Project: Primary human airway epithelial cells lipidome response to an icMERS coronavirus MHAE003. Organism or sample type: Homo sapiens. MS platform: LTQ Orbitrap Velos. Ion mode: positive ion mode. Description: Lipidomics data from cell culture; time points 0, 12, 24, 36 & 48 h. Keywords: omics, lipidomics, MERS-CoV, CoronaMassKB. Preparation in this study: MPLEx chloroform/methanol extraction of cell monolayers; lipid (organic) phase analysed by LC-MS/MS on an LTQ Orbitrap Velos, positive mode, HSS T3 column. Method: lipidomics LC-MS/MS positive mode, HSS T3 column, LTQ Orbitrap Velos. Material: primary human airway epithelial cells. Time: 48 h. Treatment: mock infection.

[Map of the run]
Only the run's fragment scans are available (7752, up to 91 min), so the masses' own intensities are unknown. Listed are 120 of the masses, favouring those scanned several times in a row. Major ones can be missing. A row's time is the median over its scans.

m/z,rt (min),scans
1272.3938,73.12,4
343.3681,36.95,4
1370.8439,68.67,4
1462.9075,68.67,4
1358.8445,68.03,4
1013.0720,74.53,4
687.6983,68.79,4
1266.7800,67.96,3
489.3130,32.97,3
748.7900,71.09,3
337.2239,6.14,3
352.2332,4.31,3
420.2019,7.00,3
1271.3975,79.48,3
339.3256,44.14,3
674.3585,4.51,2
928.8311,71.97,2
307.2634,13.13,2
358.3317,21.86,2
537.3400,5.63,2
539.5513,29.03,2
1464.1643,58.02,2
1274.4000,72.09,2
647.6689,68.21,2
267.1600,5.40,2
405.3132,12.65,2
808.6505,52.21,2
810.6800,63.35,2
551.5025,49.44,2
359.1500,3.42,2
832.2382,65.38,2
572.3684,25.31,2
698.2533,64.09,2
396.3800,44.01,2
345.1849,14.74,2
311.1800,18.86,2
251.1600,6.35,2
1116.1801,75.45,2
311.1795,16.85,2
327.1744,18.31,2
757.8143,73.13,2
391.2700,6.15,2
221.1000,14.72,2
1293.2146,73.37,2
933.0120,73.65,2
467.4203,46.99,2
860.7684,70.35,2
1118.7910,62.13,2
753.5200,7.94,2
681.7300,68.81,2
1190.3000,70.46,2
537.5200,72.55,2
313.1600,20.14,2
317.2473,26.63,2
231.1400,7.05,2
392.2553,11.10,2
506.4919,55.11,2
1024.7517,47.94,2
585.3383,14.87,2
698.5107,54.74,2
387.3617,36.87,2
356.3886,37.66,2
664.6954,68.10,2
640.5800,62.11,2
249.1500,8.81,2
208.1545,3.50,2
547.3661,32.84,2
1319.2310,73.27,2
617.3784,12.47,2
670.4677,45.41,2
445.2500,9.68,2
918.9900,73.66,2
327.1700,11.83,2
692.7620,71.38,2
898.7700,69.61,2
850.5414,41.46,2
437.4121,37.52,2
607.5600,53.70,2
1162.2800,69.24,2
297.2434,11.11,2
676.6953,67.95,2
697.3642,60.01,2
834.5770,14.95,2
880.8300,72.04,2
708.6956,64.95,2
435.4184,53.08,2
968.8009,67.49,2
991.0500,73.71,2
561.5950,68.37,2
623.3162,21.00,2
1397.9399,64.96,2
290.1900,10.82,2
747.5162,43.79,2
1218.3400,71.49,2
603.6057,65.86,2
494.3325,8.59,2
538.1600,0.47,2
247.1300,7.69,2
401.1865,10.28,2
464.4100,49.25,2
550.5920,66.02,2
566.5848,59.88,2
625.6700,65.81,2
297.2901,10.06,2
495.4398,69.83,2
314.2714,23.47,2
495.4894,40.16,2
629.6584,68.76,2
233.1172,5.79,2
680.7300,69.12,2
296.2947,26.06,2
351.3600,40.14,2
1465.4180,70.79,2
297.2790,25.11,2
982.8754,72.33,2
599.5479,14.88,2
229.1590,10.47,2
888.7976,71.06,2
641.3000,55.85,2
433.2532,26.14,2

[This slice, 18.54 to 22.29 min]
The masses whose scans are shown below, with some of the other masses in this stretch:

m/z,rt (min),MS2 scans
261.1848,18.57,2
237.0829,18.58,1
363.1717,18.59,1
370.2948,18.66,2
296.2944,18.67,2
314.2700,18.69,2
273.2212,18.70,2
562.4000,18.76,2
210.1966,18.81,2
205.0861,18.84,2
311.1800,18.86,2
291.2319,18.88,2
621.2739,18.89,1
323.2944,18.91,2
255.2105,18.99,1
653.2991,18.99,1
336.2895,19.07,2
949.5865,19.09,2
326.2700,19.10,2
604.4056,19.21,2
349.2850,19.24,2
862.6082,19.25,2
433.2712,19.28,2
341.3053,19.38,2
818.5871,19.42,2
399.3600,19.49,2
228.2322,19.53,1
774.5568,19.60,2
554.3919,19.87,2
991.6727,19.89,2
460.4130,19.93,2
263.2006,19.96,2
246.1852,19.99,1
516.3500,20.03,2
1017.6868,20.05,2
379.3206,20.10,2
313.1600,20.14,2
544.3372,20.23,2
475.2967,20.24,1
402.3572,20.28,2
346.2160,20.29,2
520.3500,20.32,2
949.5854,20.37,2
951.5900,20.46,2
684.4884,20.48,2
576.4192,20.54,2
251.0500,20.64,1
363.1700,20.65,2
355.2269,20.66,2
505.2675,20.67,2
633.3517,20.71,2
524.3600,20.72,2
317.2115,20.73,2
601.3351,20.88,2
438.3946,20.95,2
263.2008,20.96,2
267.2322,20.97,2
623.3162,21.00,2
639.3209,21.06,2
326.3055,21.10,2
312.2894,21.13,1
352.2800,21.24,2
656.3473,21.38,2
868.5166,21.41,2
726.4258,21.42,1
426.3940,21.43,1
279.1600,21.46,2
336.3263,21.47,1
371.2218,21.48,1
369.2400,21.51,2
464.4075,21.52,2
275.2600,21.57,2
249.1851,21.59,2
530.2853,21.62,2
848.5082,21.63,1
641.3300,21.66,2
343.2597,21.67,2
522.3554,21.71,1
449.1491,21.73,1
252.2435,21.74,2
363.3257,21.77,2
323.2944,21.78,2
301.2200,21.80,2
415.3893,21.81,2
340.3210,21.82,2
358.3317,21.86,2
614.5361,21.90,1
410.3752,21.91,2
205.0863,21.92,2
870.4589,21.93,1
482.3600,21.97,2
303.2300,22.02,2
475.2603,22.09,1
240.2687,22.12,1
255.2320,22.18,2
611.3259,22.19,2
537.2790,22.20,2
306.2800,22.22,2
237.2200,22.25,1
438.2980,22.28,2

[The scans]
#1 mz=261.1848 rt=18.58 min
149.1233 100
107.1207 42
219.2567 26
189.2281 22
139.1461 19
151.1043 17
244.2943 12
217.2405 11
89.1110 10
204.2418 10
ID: Composition C17H25O2+; not identified further. This scan alone may not settle the call. Some main peaks are unassigned, so the spectrum may be mixed.

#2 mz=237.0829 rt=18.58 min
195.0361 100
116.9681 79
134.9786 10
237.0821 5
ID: Likely inorganic or metal-containing ion. Estimated probability 0.93.

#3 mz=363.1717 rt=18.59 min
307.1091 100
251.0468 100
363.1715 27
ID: Likely formula C20H27O4P ([M+H]+, ion C20H28O4P+). Estimated probability 0.72. Likely class: Organic phosphoric acids and derivatives.
Structure candidates for C20H27O4P [M+H]+, most likely first: bis(4-tert-butylphenyl) hydrogen phosphate, CC(C)(C)c1ccc(OP(=O)(O)Oc2ccc(C(C)(C)C)cc2)cc1: 28%; bis(2-tert-butylphenyl) hydrogen phosphate, CC(C)(C)c1ccccc1OP(=O)(O)Oc1ccccc1C(C)(C)C: 8%; none of these: 64%
Annotated peaks: 251.0468 = C12H12O4P+; 307.1091 = C16H20O4P+ (C4H8 lost); 363.1715 = C20H28O4P+ precursor

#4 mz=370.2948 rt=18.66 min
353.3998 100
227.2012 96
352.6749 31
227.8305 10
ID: Best ion formula, uncertain: C21H40NO4+. Some main peaks are unassigned, so the spectrum may be mixed.

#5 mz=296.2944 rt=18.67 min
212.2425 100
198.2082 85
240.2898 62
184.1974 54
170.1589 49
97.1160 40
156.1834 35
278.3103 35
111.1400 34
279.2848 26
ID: Composition C19H38NO+; not identified further. This scan alone may not settle the call. Some main peaks are unassigned, so the spectrum may be mixed.

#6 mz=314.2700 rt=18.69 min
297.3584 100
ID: Best ion formula, uncertain: C18H36NO3+. This scan alone may not settle the call. Some main peaks are unassigned, so the spectrum may be mixed.

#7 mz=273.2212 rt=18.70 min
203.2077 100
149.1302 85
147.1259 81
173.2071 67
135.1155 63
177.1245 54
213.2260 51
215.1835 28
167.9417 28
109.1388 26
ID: Composition C19H29O+; not identified further. This scan alone may not settle the call. Some main peaks are unassigned, so the spectrum may be mixed.

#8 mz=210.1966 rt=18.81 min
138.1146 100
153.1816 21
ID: Likely formula C12H23N3 ([M+H]+, ion C12H24N3+). This scan alone may not settle the call. Estimated probability 0.79.

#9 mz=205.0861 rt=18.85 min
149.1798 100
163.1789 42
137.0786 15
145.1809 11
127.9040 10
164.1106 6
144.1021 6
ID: Composition C12H13O3+; not identified further. This scan alone may not settle the call. Some main peaks are unassigned, so the spectrum may be mixed.

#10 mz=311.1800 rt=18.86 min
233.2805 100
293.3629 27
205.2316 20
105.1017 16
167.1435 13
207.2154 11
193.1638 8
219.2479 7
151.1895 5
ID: By mass alone: 167.1435 C11H19O+, 105.1017 C4H13N2O+. No formula scored well. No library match.

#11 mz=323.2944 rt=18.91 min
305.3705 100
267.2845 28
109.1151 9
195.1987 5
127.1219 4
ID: Composition C21H39O2+; not identified further. This scan alone may not settle the call. Some main peaks are unassigned, so the spectrum may be mixed.

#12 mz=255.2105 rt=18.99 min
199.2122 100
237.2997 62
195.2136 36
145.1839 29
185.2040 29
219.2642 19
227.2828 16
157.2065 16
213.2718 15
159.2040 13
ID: Best ion formula, uncertain: C19H27+. Another ion of the same compound would help confirm this. Some main peaks are unassigned, so the spectrum may be mixed.

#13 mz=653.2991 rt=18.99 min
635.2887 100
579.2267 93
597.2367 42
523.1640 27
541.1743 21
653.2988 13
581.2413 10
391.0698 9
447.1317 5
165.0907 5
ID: Neutral losses: H2O to 635.2887, C4H8 to 597.2367. Candidate ion formulas, none certain: C34H42FN4O8+ 0.90. If right, neutral C34H41FN4O8, [M+H]+. Under C34H42FN4O8+: peaks explained: 635.2887 C34H40FN4O7+, 597.2367 C30H34FN4O8+, 581.2413 C30H34FN4O7+, 579.2267 C30H32FN4O7+, 541.1743 C26H26FN4O8+, 523.1640 C26H24FN4O7+, 165.0907 C10H13O2+. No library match.

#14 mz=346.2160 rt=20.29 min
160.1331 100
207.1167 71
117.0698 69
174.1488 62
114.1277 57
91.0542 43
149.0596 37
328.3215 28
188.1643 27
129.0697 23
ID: By mass alone: 129.0697 C10H9+, 117.0698 C9H9+, 114.1277 C7H16N+, 91.0542 C7H7+. Candidate ion formulas, none certain: C16H32N3O3S+ 0.16. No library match.

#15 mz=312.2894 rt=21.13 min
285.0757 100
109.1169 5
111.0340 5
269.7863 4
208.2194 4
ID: Composition C19H38NO2+; not identified further. Some main peaks are unassigned, so the spectrum may be mixed.

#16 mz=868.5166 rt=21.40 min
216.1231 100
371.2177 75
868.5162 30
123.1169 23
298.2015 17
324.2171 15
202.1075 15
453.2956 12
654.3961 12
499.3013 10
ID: By mass alone: 123.1169 C9H15+. No formula scored well. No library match.

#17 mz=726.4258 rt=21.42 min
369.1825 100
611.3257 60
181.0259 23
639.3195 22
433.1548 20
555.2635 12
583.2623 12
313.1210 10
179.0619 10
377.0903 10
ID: No formula scored well. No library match.

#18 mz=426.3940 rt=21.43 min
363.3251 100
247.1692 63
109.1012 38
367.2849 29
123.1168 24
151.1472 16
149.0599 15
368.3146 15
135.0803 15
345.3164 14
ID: Best ion formula, uncertain: C26H52NO3+. This scan alone may not settle the call. Estimated probability 0.75.
Annotated peaks: 109.1012 = C8H13+; 123.1168 = C9H15+; 135.0803 = C9H11O+; 151.1472 = C11H19+; 345.3164 = C24H41O+; 363.3251 = C24H43O2+; 368.3146 = C22H42NO3+ (C4H10 lost)

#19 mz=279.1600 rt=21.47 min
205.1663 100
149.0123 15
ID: Composition C16H23O4+; not identified further. This scan alone may not settle the call. Some main peaks are unassigned, so the spectrum may be mixed.

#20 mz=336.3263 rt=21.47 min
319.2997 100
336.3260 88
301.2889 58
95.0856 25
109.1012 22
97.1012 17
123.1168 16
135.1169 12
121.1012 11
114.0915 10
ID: Composition C22H42NO+; not identified further. Estimated probability 0.99.
Annotated peaks: 95.0856 = C7H11+; 97.1012 = C7H13+; 109.1012 = C8H13+; 114.0915 = C6H12NO+; 121.1012 = C9H13+; 123.1168 = C9H15+; 135.1169 = C10H15+; 301.2889 = C22H37+ (H2O + NH3 lost); 319.2997 = C22H39O+ (NH3 lost); 336.3260 = C22H42NO+ precursor

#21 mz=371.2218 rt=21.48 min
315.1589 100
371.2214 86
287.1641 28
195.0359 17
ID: Best ion formula, uncertain: C23H31O4+. Estimated probability 0.57.
Annotated peaks: 287.1641 = C18H23O3+ (C5H8O lost); 315.1589 = C19H23O4+ (C4H8 lost); 371.2214 = C23H31O4+ precursor

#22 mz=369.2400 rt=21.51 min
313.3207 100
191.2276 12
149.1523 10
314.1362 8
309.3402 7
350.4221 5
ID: Composition C24H33O3+; not identified further. This scan alone may not settle the call. Some main peaks are unassigned, so the spectrum may be mixed.

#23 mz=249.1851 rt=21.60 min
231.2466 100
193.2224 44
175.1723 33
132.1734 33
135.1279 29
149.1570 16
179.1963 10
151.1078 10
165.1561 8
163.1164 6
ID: Composition C16H25O2+; not identified further. This scan alone may not settle the call. Some main peaks are unassigned, so the spectrum may be mixed.

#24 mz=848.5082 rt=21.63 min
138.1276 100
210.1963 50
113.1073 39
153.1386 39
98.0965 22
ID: By mass alone: 153.1386 C9H17N2+, 138.1276 C9H16N+, 113.1073 C6H13N2+, 98.0965 C6H12N+. No formula scored well. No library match.

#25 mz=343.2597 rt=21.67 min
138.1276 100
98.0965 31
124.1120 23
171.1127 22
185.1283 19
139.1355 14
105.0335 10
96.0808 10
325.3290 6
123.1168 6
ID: Best ion formula, uncertain: C21H36NaO2+. Another ion of the same compound would help confirm this.

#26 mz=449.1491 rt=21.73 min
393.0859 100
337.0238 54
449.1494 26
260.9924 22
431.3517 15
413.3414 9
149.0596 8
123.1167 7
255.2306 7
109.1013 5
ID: Best ion formula, uncertain: C19H31O8P2+. This scan alone may not settle the call. Estimated probability 0.59.
Structure candidates for C19H30O8P2 [M+H]+, most likely first: CC(C)(C)c1ccc(OP2(=O)OCC3(COP(=O)(O)OC3)CO2)c(C(C)(C)C)c1: 28%; none of these: 72%
Annotated peaks: 109.1013 = C8H13+; 123.1167 = C9H15+; 149.0596 = C9H9O2+; 255.2306 = C16H31O2+; 260.9924 = C5H11O8P2+; 337.0238 = C11H15O8P2+; 393.0859 = C15H23O8P2+ (C4H8 lost); 449.1494 = C19H31O8P2+ precursor

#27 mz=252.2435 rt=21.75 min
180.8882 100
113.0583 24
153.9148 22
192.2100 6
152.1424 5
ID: Composition C15H30N3+; not identified further. This scan alone may not settle the call. Some main peaks are unassigned, so the spectrum may be mixed.

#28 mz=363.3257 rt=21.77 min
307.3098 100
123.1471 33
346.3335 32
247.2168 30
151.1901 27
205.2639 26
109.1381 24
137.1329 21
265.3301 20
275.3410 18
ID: Best ion formula, uncertain: C24H43O2+. This scan alone may not settle the call. Some main peaks are unassigned, so the spectrum may be mixed.

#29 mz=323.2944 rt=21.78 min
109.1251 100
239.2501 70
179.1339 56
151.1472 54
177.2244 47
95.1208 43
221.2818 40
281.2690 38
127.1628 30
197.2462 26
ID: Best ion formula, uncertain: C21H39O2+. This scan alone may not settle the call. Some main peaks are unassigned, so the spectrum may be mixed.

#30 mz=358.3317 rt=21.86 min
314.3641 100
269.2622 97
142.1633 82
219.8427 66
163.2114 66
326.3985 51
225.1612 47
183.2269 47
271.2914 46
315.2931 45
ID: Best ion formula, uncertain: C21H44NO3+.

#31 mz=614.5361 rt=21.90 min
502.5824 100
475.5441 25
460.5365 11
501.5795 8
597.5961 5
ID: Likely inorganic or metal-containing ion. This scan alone may not settle the call. Estimated probability 0.78.

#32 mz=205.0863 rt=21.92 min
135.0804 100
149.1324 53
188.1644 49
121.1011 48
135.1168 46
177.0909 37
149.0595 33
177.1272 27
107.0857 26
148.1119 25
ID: Composition C12H13O3+; not identified further.

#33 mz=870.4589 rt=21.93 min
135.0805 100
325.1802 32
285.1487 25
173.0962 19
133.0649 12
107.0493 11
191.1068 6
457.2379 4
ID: Likely formula C54H60O9 ([M+NH4]+, ion C54H64NO9+). Estimated probability 0.82. Likely class: Benzene and substituted derivatives.
Structure candidates for C54H60O9 [M+NH4]+, most likely first: CC1(C)c2ccc(cc2)OCC(O)COc2ccc(cc2)C(C)(C)c2ccc(cc2)OCC(O)COc2ccc(cc2)C(C)(C)c2ccc(cc2)OCC(O)COc2ccc1cc2: 16%; CC(C)(c1ccc(O)cc1)c1ccc(OCC(O)COc2ccc(C(C)(C)c3ccc(OCC(O)COc4ccc(C(C)(C)c5ccc(OCC6CO6)cc5)cc4)cc3)cc2)cc1 (in silico): 6%; C=C(C)c1ccccc1OCC(O)COc1ccc(C(C)(C)c2ccc(OCC(O)COc3ccc(C(C)(C)c4ccc(OCC(O)COc5ccccc5)cc4)cc3)cc2)cc1 (in silico): 3%; none of these: 75%
Annotated peaks: 107.0493 = C7H7O+; 133.0649 = C9H9O+; 135.0805 = C9H11O+; 173.0962 = C12H13O+; 191.1068 = C12H15O2+; 285.1487 = C18H21O3+; 325.1802 = C21H25O3+; 457.2379 = C30H33O4+

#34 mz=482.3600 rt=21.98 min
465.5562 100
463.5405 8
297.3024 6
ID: Composition C24H53NO6P+; not identified further. This scan alone may not settle the call.

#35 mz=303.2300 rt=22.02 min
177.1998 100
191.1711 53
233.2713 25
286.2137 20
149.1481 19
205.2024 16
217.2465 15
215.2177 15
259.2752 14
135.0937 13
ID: Best ion formula, uncertain: C20H31O2+. This scan alone may not settle the call. Some main peaks are unassigned, so the spectrum may be mixed.

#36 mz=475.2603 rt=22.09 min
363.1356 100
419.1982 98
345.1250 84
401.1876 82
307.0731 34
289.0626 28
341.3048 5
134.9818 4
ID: Neutral losses: C4H8 to 419.1982. Candidate ion formulas, none certain: C27H40O5P+ 0.46. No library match.

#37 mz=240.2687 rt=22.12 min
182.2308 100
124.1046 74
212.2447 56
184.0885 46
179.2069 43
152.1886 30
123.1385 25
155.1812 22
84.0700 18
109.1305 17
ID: Best ion formula, uncertain: C16H34N+. This scan alone may not settle the call. Some main peaks are unassigned, so the spectrum may be mixed.

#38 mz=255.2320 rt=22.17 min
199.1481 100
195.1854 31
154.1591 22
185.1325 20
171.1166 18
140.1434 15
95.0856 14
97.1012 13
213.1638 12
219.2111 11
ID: Neutral losses: 2 H2O to 219.2111. By mass alone: 97.1012 C7H13+, 95.0856 C7H11+. No formula scored well. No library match.

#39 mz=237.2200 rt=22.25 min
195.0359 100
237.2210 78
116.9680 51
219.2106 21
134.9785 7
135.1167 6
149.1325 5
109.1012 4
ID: Composition C16H29O+; not identified further. Some main peaks are unassigned, so the spectrum may be mixed.

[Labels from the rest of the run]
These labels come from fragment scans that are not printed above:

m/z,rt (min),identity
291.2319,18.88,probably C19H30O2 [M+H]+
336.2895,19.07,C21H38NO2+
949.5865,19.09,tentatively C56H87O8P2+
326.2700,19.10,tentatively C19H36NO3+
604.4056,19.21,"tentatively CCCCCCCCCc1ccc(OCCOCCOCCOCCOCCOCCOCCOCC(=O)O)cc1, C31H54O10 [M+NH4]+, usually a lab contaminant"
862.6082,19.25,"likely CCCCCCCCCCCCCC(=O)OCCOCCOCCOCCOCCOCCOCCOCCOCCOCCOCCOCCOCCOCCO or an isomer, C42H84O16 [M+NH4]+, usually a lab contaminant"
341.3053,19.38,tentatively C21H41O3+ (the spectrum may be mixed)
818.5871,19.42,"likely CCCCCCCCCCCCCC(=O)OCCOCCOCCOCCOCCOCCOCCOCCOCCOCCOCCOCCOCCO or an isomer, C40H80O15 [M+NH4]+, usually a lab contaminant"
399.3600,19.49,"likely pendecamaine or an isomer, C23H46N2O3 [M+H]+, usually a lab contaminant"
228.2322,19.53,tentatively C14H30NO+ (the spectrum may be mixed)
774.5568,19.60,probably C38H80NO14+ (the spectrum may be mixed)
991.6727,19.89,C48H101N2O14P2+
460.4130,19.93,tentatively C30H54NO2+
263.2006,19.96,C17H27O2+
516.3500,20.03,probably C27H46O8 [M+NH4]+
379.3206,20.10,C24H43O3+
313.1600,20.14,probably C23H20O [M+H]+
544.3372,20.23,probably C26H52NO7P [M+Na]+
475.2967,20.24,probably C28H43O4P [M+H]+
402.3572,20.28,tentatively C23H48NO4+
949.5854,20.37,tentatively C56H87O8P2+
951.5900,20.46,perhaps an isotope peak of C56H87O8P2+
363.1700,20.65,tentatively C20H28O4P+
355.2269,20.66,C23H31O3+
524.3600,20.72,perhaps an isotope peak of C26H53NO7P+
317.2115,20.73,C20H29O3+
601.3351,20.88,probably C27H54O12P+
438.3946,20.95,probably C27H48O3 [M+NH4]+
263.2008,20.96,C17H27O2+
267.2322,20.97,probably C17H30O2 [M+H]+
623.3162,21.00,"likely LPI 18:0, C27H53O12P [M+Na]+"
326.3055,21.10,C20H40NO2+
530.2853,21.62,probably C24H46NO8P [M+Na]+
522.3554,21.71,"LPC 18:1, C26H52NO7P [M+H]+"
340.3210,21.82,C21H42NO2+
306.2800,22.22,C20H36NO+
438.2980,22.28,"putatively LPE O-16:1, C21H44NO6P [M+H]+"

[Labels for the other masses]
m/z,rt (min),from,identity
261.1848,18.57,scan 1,probably C17H25O2+ (the spectrum may be mixed)
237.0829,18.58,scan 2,probably an inorganic or metal-containing ion
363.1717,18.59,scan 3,probably C20H27O4P [M+H]+
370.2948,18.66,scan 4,tentatively C21H40NO4+ (the spectrum may be mixed)
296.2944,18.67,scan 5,probably C19H38NO+ (the spectrum may be mixed)
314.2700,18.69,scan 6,tentatively C18H36NO3+ (the spectrum may be mixed)
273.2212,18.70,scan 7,probably C19H29O+ (the spectrum may be mixed)
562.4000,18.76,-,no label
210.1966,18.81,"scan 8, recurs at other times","probably C12H23N3 [M+H]+ (perhaps background, or a peak's tail)"
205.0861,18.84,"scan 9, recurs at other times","probably C12H13O3+ (the spectrum may be mixed) (perhaps background, or a peak's tail)"
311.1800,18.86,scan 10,no label
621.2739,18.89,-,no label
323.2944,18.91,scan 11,probably C21H39O2+ (the spectrum may be mixed)
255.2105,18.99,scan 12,tentatively C19H27+ (the spectrum may be mixed)
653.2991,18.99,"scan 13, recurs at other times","no label (perhaps background, or a peak's tail)"
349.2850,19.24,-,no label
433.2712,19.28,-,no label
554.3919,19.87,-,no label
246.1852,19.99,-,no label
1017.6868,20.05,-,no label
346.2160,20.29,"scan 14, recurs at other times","no label (perhaps background, or a peak's tail)"
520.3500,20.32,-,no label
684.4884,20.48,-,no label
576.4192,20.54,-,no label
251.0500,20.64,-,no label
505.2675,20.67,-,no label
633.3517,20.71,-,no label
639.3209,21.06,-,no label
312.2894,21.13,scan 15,probably C19H38NO2+ (the spectrum may be mixed)
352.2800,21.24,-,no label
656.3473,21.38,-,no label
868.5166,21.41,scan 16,no label
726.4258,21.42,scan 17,no label
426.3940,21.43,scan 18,tentatively C26H52NO3+
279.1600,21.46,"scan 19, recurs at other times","probably C16H23O4+ (the spectrum may be mixed) (perhaps background, or a peak's tail)"
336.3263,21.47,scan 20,C22H42NO+
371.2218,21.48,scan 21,tentatively C23H31O4+
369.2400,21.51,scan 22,probably C24H33O3+ (the spectrum may be mixed)
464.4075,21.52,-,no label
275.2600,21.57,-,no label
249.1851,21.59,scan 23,probably C16H25O2+ (the spectrum may be mixed)
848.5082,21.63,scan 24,no label
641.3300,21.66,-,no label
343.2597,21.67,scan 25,tentatively C21H36NaO2+
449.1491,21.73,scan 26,tentatively C19H31O8P2+
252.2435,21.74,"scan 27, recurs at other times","probably C15H30N3+ (the spectrum may be mixed) (perhaps background, or a peak's tail)"
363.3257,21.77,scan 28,tentatively C24H43O2+ (the spectrum may be mixed)
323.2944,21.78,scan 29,tentatively C21H39O2+ (the spectrum may be mixed)
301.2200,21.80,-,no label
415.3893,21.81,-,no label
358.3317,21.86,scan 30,tentatively C21H44NO3+
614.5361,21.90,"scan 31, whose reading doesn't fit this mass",no label
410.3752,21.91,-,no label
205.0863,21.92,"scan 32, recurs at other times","probably C12H13O3+ (perhaps background, or a peak's tail)"
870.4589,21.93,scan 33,probably C54H60O9 [M+NH4]+
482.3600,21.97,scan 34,probably C24H53NO6P+
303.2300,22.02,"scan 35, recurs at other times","tentatively C20H31O2+ (the spectrum may be mixed) (perhaps background, or a peak's tail)"
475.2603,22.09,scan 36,no label
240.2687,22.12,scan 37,tentatively C16H34N+ (the spectrum may be mixed)
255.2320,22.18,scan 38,no label
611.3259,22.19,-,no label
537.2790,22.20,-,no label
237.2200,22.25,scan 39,probably C16H29O+ (the spectrum may be mixed)